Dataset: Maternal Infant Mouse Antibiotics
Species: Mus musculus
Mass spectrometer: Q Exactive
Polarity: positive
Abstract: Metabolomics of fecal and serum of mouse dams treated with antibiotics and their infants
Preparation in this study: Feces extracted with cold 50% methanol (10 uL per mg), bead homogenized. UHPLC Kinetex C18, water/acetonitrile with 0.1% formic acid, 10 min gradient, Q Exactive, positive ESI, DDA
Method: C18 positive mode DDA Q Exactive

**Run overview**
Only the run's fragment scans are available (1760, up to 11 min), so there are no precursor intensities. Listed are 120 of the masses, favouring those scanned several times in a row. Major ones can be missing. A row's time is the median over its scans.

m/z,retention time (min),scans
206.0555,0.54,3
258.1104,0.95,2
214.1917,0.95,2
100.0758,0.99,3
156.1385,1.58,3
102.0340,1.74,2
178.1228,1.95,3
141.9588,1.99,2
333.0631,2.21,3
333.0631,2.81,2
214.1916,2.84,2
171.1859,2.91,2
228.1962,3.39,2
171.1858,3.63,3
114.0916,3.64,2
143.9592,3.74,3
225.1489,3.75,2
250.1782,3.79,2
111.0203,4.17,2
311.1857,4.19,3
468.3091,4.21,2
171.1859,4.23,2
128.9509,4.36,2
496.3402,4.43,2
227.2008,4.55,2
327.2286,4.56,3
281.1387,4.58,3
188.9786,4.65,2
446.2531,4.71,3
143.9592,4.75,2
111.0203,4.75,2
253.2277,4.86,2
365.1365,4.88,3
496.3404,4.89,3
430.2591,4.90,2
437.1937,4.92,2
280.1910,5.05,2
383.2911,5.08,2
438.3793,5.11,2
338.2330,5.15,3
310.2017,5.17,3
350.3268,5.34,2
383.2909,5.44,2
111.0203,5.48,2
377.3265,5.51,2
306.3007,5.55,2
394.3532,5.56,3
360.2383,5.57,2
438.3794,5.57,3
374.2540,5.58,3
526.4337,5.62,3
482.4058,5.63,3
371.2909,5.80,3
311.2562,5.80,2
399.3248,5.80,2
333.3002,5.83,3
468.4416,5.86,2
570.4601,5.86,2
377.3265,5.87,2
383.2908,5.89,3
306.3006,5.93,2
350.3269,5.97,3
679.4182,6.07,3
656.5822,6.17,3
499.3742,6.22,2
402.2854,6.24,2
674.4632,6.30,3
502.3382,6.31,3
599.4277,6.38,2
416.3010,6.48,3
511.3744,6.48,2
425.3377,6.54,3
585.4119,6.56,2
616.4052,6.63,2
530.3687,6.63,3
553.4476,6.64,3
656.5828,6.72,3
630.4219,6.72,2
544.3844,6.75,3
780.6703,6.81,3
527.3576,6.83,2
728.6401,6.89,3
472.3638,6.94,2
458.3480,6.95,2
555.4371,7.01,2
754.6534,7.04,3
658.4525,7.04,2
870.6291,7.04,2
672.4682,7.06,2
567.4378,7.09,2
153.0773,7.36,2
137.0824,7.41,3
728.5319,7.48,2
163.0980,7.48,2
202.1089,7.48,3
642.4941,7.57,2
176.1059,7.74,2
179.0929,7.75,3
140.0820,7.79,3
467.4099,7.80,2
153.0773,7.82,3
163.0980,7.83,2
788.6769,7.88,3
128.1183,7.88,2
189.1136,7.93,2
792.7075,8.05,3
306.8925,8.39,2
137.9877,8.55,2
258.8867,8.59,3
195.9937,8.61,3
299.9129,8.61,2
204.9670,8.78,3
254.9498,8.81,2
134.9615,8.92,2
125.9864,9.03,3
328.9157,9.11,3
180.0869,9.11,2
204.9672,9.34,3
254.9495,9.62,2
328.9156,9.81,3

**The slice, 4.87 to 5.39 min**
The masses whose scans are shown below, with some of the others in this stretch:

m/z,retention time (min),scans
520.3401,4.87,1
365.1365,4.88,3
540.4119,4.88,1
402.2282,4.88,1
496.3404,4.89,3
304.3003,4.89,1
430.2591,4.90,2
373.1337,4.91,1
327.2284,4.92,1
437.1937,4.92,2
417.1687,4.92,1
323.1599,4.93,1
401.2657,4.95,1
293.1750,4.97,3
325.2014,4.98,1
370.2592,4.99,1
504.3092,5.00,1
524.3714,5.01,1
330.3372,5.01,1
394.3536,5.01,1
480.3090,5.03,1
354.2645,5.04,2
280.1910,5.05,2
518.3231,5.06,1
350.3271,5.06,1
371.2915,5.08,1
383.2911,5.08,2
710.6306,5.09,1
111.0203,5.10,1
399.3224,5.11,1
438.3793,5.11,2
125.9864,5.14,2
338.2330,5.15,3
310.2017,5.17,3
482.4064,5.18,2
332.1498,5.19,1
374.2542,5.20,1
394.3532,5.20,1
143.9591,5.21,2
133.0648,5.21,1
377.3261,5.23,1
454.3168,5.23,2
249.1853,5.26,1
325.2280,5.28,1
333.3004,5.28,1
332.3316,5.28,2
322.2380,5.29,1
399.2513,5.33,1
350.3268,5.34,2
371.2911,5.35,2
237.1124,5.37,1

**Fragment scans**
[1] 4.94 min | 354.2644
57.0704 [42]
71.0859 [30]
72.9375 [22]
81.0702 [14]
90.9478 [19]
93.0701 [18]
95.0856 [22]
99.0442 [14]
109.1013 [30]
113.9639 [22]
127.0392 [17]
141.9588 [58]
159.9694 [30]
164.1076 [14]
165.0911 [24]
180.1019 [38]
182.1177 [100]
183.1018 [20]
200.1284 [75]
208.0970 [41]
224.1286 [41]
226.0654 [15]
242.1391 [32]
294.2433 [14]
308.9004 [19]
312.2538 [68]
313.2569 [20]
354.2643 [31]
The ion is C20H36NO4+.
Peak assignments: 57.0704 C4H9+ | 71.0859 C5H11+ | 81.0702 C6H9+ | 93.0701 C7H9+ | 95.0856 C7H11+ | 99.0442 C5H7O2+ | 109.1013 C8H13+ | 127.0392 C6H7O3+ | 164.1076 C10H14NO+ | 165.0911 C10H13O2+ | 180.1019 C10H14NO2+ | 182.1177 C10H16NO2+ | 183.1018 C10H15O3+ | 200.1284 C10H18NO3+ | 224.1286 C12H18NO3+ | 242.1391 C12H20NO4+ | 294.2433 C18H32NO2+ loss of C2H4O2 | 312.2538 C18H34NO3+ loss of C2H2O | 354.2643 precursor

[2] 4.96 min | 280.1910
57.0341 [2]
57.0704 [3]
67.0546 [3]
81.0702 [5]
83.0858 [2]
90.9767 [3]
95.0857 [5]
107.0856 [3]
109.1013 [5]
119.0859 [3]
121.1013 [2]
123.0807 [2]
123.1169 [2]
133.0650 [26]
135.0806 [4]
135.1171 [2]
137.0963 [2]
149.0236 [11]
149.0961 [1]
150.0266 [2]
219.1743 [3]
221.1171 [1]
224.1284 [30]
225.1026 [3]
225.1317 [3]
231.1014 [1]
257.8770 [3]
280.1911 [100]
The ion is C16H26NO3+.
Peak assignments: 57.0341 C3H5O+ | 57.0704 C4H9+ | 67.0546 C5H7+ | 81.0702 C6H9+ | 83.0858 C6H11+ | 95.0857 C7H11+ | 107.0856 C8H11+ | 109.1013 C8H13+ | 119.0859 C9H11+ | 121.1013 C9H13+ | 123.0807 C8H11O+ | 123.1169 C9H15+ | 133.0650 C9H9O+ | 135.0806 C9H11O+ | 135.1171 C10H15+ | 137.0963 C9H13O+ | 149.0236 C8H5O3+ | 149.0961 C10H13O+ | 219.1743 C15H23O+ loss of CH3NO2 | 221.1171 C13H17O3+ loss of C3H9N | 224.1284 C12H18NO3+ loss of C4H8 | 280.1911 precursor

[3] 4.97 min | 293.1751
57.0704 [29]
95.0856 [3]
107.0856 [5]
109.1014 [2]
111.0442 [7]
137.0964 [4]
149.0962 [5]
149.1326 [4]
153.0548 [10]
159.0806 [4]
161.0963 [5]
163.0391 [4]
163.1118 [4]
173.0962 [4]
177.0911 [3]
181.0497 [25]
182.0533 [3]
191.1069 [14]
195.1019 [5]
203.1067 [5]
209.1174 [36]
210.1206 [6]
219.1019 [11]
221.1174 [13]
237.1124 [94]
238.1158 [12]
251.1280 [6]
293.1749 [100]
The ion is C17H25O4+.
Peak assignments: 57.0704 C4H9+ | 107.0856 C8H11+ | 111.0442 C6H7O2+ | 137.0964 C9H13O+ | 149.0962 C10H13O+ | 149.1326 C11H17+ | 153.0548 C8H9O3+ | 159.0806 C11H11O+ | 161.0963 C11H13O+ | 163.1118 C11H15O+ | 173.0962 C12H13O+ | 181.0497 C9H9O4+ | 191.1069 C12H15O2+ | 195.1019 C11H15O3+ loss of C6H10O | 203.1067 C13H15O2+ loss of C4H10O2 | 209.1174 C12H17O3+ loss of C5H8O | 219.1019 C13H15O3+ loss of C4H10O | 221.1174 C13H17O3+ loss of C4H8O | 237.1124 C13H17O4+ loss of C4H8 | 251.1280 C14H19O4+ loss of C3H6 | 293.1749 precursor

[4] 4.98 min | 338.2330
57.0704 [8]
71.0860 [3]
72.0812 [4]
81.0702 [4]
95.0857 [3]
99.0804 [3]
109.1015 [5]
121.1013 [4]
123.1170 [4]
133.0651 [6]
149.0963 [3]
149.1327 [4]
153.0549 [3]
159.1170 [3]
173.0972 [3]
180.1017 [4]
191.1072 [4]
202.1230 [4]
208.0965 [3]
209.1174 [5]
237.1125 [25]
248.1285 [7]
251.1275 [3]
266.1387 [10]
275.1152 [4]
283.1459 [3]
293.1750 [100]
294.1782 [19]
The ion is C19H32NO4+.
Peak assignments: 57.0704 C4H9+ | 81.0702 C6H9+ | 109.1015 C8H13+ | 123.1170 C9H15+ | 133.0651 C9H9O+ | 209.1174 C12H17O3+ | 237.1125 C13H17O4+ | 266.1387 C14H20NO4+ loss of C5H12 | 293.1750 C17H25O4+ loss of C2H7N

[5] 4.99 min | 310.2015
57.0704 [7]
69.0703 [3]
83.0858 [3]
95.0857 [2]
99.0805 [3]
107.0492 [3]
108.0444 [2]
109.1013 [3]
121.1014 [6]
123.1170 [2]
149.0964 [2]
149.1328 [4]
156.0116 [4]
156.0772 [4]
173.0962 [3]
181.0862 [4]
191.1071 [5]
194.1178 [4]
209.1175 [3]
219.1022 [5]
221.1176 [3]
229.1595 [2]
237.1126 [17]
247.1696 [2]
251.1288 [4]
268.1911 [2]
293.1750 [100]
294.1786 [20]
The ion is C17H28NO4+. Possibly formed in the source.
Peak assignments: 57.0704 C4H9+ | 121.1014 C9H13+ | 191.1071 C12H15O2+ | 194.1178 C11H16NO2+ | 237.1126 C13H17O4+ loss of C4H11N | 293.1750 C17H25O4+ loss of NH3

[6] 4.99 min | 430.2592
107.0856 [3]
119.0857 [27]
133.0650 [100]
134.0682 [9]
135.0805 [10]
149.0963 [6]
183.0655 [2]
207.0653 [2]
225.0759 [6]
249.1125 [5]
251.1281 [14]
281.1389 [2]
Precursor ion composition C25H36NO5+; no structure assigned.
Peak assignments: 119.0857 C9H11+ | 133.0650 C9H9O+ | 135.0805 C9H11O+ | 149.0963 C10H13O+ | 225.0759 C11H13O5+ | 249.1125 C14H17O4+ | 251.1281 C14H19O4+

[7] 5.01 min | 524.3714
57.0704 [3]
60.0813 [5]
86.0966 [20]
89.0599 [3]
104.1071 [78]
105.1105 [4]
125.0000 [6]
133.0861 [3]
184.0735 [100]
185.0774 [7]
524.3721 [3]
LPC 18:0, C26H54NO7P, [M+H]+; lysophosphatidylcholine by its class-specific fragments. Branching and the place of the chain on the backbone are not determined.
Peak assignments: 60.0813 C3H10N+ | 86.0966 C5H12N+ | 104.1071 C5H14NO+ | 125.0000 C2H6O4P+ | 184.0735 C5H15NO4P+ | 524.3721 precursor

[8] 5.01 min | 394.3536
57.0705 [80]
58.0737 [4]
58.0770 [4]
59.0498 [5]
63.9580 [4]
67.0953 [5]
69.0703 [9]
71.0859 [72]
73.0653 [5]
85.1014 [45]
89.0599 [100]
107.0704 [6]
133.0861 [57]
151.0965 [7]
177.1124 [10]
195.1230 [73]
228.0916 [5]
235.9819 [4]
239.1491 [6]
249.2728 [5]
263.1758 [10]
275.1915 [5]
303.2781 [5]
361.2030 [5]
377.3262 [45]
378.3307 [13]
C21H48NO5+; most likely C21H44O5 as [M+NH4]+. No structure assigned. Class: Organooxygen compounds.
Peak assignments: 57.0705 C4H9+ | 59.0498 C3H7O+ | 69.0703 C5H9+ | 71.0859 C5H11+ | 73.0653 C4H9O+ | 85.1014 C6H13+ | 107.0704 C4H11O3+ | 151.0965 C6H15O4+ | 195.1230 C8H19O5+ | 377.3262 C21H45O5+ loss of NH3

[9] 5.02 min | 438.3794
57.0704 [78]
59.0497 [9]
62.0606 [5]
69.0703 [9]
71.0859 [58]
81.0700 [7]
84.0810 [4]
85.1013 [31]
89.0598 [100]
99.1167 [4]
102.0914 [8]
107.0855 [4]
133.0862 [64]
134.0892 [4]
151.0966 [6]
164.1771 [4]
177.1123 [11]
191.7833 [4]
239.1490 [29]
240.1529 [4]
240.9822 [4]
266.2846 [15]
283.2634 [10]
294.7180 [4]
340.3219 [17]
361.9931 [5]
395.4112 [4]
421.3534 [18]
C23H52NO6+; most likely C23H48O6 as [M+NH4]+. No structure assigned. Class: Organooxygen compounds.
Peak assignments: 57.0704 C4H9+ | 59.0497 C3H7O+ | 69.0703 C5H9+ | 71.0859 C5H11+ | 81.0700 C6H9+ | 85.1013 C6H13+ | 107.0855 C8H11+ | 151.0966 C6H15O4+ | 239.1490 C10H23O6+ | 340.3219 C21H42NO2+ | 421.3534 C23H49O6+ loss of NH3

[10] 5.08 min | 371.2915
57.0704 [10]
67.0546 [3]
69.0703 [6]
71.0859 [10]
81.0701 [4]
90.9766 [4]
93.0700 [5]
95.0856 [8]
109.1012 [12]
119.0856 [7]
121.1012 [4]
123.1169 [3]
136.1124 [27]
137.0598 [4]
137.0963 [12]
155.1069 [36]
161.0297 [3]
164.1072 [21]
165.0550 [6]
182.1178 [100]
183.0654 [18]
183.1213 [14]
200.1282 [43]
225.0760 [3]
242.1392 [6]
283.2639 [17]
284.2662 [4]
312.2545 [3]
The ion is C20H39N2O4+. Class: Fatty Acyls.
Peak assignments: 57.0704 C4H9+ | 69.0703 C5H9+ | 71.0859 C5H11+ | 81.0701 C6H9+ | 93.0700 C7H9+ | 95.0856 C7H11+ | 109.1012 C8H13+ | 119.0856 C9H11+ | 121.1012 C9H13+ | 136.1124 C9H14N+ | 137.0963 C9H13O+ | 155.1069 C9H15O2+ | 164.1072 C10H14NO+ | 165.0550 C9H9O3+ | 182.1178 C10H16NO2+ | 183.0654 C9H11O4+ | 200.1282 C10H18NO3+ | 242.1392 C12H20NO4+ | 283.2639 C18H35O2+ loss of C2H4N2O2

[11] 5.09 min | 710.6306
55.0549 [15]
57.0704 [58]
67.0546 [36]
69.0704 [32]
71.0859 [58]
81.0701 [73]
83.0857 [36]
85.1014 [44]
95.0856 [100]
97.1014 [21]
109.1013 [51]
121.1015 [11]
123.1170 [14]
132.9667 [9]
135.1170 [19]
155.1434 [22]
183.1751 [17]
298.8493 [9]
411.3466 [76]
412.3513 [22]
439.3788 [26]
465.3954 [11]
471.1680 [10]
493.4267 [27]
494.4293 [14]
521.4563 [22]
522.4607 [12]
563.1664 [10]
triacylglycerol; TG 40:1; C43H80O6; [M+NH4]+.
Peak assignments: 55.0549 C4H7+ | 57.0704 C4H9+ | 67.0546 C5H7+ | 69.0704 C5H9+ | 71.0859 C5H11+ | 81.0701 C6H9+ | 83.0857 C6H11+ | 85.1014 C6H13+ | 95.0856 C7H11+ | 97.1014 C7H13+ | 109.1013 C8H13+ | 121.1015 C9H13+ | 123.1170 C9H15+ | 135.1170 C10H15+ | 155.1434 C10H19O+ | 183.1751 C12H23O+ | 411.3466 C25H47O4+ | 439.3788 C27H51O4+ | 465.3954 C29H53O4+ | 493.4267 C31H57O4+ | 521.4563 C33H61O4+

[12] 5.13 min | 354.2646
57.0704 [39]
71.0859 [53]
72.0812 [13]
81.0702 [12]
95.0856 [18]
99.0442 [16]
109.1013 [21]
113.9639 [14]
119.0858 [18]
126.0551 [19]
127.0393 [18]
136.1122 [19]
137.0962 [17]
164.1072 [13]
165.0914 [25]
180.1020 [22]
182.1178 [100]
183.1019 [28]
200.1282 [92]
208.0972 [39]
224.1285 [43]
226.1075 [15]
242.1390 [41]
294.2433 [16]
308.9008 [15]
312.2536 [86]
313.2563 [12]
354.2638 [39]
The ion is C20H36NO4+.
Peak assignments: 57.0704 C4H9+ | 71.0859 C5H11+ | 72.0812 C4H10N+ | 81.0702 C6H9+ | 95.0856 C7H11+ | 99.0442 C5H7O2+ | 109.1013 C8H13+ | 119.0858 C9H11+ | 126.0551 C6H8NO2+ | 127.0393 C6H7O3+ | 136.1122 C9H14N+ | 137.0962 C9H13O+ | 164.1072 C10H14NO+ | 165.0914 C10H13O2+ | 180.1020 C10H14NO2+ | 182.1178 C10H16NO2+ | 183.1019 C10H15O3+ | 200.1282 C10H18NO3+ | 224.1285 C12H18NO3+ | 226.1075 C11H16NO4+ | 242.1390 C12H20NO4+ | 294.2433 C18H32NO2+ loss of C2H4O2 | 312.2536 C18H34NO3+ loss of C2H2O | 354.2638 precursor

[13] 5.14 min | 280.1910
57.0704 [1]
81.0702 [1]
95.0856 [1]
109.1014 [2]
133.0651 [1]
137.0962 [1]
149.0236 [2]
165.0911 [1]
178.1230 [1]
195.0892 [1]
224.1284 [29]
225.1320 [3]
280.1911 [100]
C16H26NO3+; most likely C16H25NO3 as [M+H]+. No structure assigned.
Peak assignments: 109.1014 C8H13+ | 149.0236 C8H5O3+ | 178.1230 C11H16NO+ | 224.1284 C12H18NO3+ loss of C4H8 | 280.1911 precursor

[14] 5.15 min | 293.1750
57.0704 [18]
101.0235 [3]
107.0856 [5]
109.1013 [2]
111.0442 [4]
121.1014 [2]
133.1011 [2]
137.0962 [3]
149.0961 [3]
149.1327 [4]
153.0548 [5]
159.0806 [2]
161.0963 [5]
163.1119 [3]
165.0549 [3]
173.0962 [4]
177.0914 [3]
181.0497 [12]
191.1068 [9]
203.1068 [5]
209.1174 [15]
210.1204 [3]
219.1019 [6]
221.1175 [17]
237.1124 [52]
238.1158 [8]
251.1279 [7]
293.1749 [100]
The ion is C17H25O4+.
Peak assignments: 57.0704 C4H9+ | 101.0235 C4H5O3+ | 107.0856 C8H11+ | 109.1013 C8H13+ | 111.0442 C6H7O2+ | 121.1014 C9H13+ | 133.1011 C10H13+ | 137.0962 C9H13O+ | 149.0961 C10H13O+ | 149.1327 C11H17+ | 153.0548 C8H9O3+ | 159.0806 C11H11O+ | 161.0963 C11H13O+ | 163.1119 C11H15O+ | 165.0549 C9H9O3+ | 173.0962 C12H13O+ | 177.0914 C11H13O2+ | 181.0497 C9H9O4+ | 191.1068 C12H15O2+ | 203.1068 C13H15O2+ loss of C4H10O2 | 209.1174 C12H17O3+ loss of C5H8O | 219.1019 C13H15O3+ loss of C4H10O | 221.1175 C13H17O3+ loss of C4H8O | 237.1124 C13H17O4+ loss of C4H8 | 251.1279 C14H19O4+ loss of C3H6 | 293.1749 precursor

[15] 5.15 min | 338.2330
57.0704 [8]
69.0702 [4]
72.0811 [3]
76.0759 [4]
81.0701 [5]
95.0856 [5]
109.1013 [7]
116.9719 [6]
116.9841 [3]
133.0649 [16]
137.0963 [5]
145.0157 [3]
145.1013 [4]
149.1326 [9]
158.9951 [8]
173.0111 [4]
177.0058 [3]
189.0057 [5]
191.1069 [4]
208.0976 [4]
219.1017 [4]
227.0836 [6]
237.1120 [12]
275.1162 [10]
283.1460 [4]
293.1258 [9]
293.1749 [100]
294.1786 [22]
The ion is C19H32NO4+.
Peak assignments: 57.0704 C4H9+ | 81.0701 C6H9+ | 95.0856 C7H11+ | 109.1013 C8H13+ | 133.0649 C9H9O+ | 137.0963 C9H13O+ | 145.1013 C11H13+ | 149.1326 C11H17+ | 191.1069 C12H15O2+ | 237.1120 C13H17O4+ | 293.1749 C17H25O4+ loss of C2H7N

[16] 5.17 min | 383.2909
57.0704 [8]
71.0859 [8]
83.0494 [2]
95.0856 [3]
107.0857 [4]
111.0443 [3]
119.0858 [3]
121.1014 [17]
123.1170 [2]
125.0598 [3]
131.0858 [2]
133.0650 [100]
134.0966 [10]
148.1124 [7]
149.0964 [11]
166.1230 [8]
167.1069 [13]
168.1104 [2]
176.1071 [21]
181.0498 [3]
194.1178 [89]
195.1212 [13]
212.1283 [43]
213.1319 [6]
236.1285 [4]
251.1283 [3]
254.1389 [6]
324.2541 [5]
C21H39N2O4+; most likely C21H35NO4 as [M+NH4]+. No structure assigned.
Peak assignments: 57.0704 C4H9+ | 71.0859 C5H11+ | 121.1014 C9H13+ | 133.0650 C9H9O+ | 134.0966 C9H12N+ | 148.1124 C10H14N+ | 149.0964 C10H13O+ | 166.1230 C10H16NO+ | 167.1069 C10H15O2+ | 176.1071 C11H14NO+ | 194.1178 C11H16NO2+ | 212.1283 C11H18NO3+ | 254.1389 C13H20NO4+ | 324.2541 C19H34NO3+ loss of C2H5NO

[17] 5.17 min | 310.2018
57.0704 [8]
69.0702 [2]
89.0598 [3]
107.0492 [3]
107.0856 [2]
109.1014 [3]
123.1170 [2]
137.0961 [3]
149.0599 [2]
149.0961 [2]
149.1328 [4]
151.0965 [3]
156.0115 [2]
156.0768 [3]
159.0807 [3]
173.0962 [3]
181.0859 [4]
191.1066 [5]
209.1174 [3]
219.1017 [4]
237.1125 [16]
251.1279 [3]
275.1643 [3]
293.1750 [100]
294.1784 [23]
The ion is C17H28NO4+.
Peak assignments: 57.0704 C4H9+ | 191.1066 C12H15O2+ | 237.1125 C13H17O4+ loss of C4H11N | 293.1750 C17H25O4+ loss of NH3

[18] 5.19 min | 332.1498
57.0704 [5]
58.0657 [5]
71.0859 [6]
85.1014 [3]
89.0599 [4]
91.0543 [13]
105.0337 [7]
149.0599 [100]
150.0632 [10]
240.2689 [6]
Likely Diethylene glycol dibenzoate, O=C(OCCOCCOC(=O)c1ccccc1)c1ccccc1 or a close isomer (C18H18O5, [M+NH4]+). Class: Benzene and substituted derivatives.
Peak assignments: 57.0704 C4H9+ | 71.0859 C5H11+ | 91.0543 C7H7+ | 105.0337 C7H5O+ | 149.0599 C9H9O2+
Candidates for C18H18O5 [M+NH4]+, with the chance of each: Diethylene glycol dibenzoate, O=C(OCCOCCOC(=O)c1ccccc1)c1ccccc1: 47% | something else: 53%

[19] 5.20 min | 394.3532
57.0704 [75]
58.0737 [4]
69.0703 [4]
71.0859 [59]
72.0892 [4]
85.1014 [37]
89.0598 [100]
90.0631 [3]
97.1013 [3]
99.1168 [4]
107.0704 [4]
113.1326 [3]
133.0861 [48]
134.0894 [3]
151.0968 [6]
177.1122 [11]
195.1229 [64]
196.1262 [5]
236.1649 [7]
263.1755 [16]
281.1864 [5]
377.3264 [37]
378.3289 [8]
C21H48NO5+; most likely C21H44O5 as [M+NH4]+. No structure assigned. Class: Organooxygen compounds.
Peak assignments: 57.0704 C4H9+ | 69.0703 C5H9+ | 71.0859 C5H11+ | 85.1014 C6H13+ | 151.0968 C6H15O4+ | 195.1229 C8H19O5+ | 377.3264 C21H45O5+ loss of NH3

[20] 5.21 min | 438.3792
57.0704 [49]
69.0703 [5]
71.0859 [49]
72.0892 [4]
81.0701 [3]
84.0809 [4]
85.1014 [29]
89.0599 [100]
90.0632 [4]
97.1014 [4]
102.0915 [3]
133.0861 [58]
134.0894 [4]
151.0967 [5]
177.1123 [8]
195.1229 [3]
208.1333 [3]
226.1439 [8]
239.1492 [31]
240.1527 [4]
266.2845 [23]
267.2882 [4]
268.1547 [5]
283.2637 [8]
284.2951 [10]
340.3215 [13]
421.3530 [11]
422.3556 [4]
C23H52NO6+; most likely C23H48O6 as [M+NH4]+. No structure assigned.
Peak assignments: 57.0704 C4H9+ | 69.0703 C5H9+ | 71.0859 C5H11+ | 85.1014 C6H13+ | 151.0967 C6H15O4+ | 239.1492 C10H23O6+ | 340.3215 C21H42NO2+ | 421.3530 C23H49O6+ loss of NH3

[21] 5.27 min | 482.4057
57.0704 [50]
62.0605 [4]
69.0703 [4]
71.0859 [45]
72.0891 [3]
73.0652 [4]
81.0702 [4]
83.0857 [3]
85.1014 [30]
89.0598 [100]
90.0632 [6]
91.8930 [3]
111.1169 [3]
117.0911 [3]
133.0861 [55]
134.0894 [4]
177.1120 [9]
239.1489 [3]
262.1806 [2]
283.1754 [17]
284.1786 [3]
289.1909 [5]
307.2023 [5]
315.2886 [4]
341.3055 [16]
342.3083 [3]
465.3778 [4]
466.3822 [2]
C25H56NO7+; most likely C25H52O7 as [M+NH4]+. No structure assigned. Class: Organooxygen compounds.
Peak assignments: 57.0704 C4H9+ | 69.0703 C5H9+ | 71.0859 C5H11+ | 73.0652 C4H9O+ | 85.1014 C6H13+ | 283.1754 C12H27O7+ | 465.3778 C25H53O7+ loss of NH3

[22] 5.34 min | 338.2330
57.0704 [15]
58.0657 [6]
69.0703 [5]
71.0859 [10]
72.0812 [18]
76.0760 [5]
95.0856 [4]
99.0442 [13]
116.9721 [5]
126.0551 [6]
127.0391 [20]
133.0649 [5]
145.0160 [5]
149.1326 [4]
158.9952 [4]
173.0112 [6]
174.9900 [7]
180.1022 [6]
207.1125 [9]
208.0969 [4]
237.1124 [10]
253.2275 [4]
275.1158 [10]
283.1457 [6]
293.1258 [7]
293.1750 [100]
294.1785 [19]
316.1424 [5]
Best ion formula, uncertain: C19H32NO4+.
Peak assignments: 57.0704 C4H9+ | 58.0657 C3H8N+ | 69.0703 C5H9+ | 71.0859 C5H11+ | 72.0812 C4H10N+ | 76.0760 C3H10NO+ | 95.0856 C7H11+ | 99.0442 C5H7O2+ | 126.0551 C6H8NO2+ | 127.0391 C6H7O3+ | 133.0649 C9H9O+ | 149.1326 C11H17+ | 180.1022 C10H14NO2+ | 237.1124 C13H17O4+ | 293.1750 C17H25O4+ loss of C2H7N

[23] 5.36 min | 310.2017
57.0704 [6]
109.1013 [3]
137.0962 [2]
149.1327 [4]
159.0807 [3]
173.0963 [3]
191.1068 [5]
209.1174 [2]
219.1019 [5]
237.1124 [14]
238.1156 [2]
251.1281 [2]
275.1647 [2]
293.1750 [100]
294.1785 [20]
The ion is C17H28NO4+. Possibly formed in the source.
Peak assignments: 57.0704 C4H9+ | 191.1068 C12H15O2+ | 237.1124 C13H17O4+ loss of C4H11N | 293.1750 C17H25O4+ loss of NH3

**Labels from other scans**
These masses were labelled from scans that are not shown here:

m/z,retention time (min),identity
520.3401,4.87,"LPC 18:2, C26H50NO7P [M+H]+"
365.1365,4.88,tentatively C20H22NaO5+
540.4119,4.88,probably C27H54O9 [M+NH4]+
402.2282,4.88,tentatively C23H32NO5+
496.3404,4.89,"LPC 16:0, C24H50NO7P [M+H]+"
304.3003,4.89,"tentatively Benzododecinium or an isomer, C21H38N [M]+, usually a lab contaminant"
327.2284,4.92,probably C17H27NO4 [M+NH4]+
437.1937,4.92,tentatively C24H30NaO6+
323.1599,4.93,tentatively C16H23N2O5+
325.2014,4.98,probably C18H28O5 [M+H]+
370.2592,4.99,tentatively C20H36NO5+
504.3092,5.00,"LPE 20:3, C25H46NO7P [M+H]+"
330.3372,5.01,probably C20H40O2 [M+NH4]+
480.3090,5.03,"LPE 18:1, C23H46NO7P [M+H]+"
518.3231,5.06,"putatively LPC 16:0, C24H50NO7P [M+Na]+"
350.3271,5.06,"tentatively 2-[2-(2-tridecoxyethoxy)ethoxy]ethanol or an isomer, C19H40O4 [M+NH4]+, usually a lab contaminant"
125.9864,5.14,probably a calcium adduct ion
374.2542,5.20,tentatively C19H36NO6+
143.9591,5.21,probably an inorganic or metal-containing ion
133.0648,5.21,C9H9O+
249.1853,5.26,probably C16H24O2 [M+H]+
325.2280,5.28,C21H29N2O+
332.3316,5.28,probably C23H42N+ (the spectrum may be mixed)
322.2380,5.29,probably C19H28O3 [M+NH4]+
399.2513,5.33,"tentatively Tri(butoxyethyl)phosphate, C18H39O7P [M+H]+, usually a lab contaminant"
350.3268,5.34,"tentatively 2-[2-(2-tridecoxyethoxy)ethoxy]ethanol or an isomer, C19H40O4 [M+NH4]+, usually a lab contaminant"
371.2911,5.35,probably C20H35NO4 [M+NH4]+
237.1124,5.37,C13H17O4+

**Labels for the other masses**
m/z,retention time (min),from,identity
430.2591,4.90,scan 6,C25H36NO5+
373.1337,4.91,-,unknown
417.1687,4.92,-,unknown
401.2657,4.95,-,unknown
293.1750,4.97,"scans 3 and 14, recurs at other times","C17H25O4+ (perhaps background, or a peak's tail)"
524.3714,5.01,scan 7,"LPC 18:0, C26H54NO7P [M+H]+"
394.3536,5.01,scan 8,"probably C21H44O5 [M+NH4]+, in a PEG-type series, so probably a contaminant"
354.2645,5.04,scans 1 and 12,C20H36NO4+
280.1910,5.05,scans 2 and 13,probably C16H25NO3 [M+H]+
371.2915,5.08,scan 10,C20H39N2O4+
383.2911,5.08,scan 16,probably C21H35NO4 [M+NH4]+
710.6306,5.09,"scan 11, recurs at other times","TG 40:1, C43H80O6 [M+NH4]+ (perhaps background, or a peak's tail)"
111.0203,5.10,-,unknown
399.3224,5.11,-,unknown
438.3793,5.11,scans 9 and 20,"probably C23H48O6 [M+NH4]+, in a PEG-type series, so probably a contaminant"
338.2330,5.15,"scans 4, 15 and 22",C19H32NO4+
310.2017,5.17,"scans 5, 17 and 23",C17H28NO4+
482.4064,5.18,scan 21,"probably C25H52O7 [M+NH4]+, in a PEG-type series, so probably a contaminant"
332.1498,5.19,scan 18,"likely Diethylene glycol dibenzoate or an isomer, C18H18O5 [M+NH4]+, usually a lab contaminant"
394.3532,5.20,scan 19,"probably C21H44O5 [M+NH4]+, in a PEG-type series, so probably a contaminant"
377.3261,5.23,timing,"probably [M+H]+ of the molecule that gives 394.3532 (C21H44O5), in a PEG-type series, so probably a contaminant"
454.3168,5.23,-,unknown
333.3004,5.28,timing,"probably [M+H]+ of the molecule that gives 350.3268 (tentatively 2-[2-(2-tridecoxyethoxy)ethoxy]ethanol or an isomer), usually a lab contaminant"

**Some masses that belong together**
- At 5.20 min, 2 masses probably come from one molecule, C21H44O5, in a PEG-type series, so probably a contaminant: 394.3532 [M+NH4]+ and 377.3261 [M+H]+.
- At 5.34 min, 2 masses probably come from one molecule, tentatively 2-[2-(2-tridecoxyethoxy)ethoxy]ethanol or an isomer (C19H40O4), usually a lab contaminant: 350.3268 [M+NH4]+ and 333.3004 [M+H]+.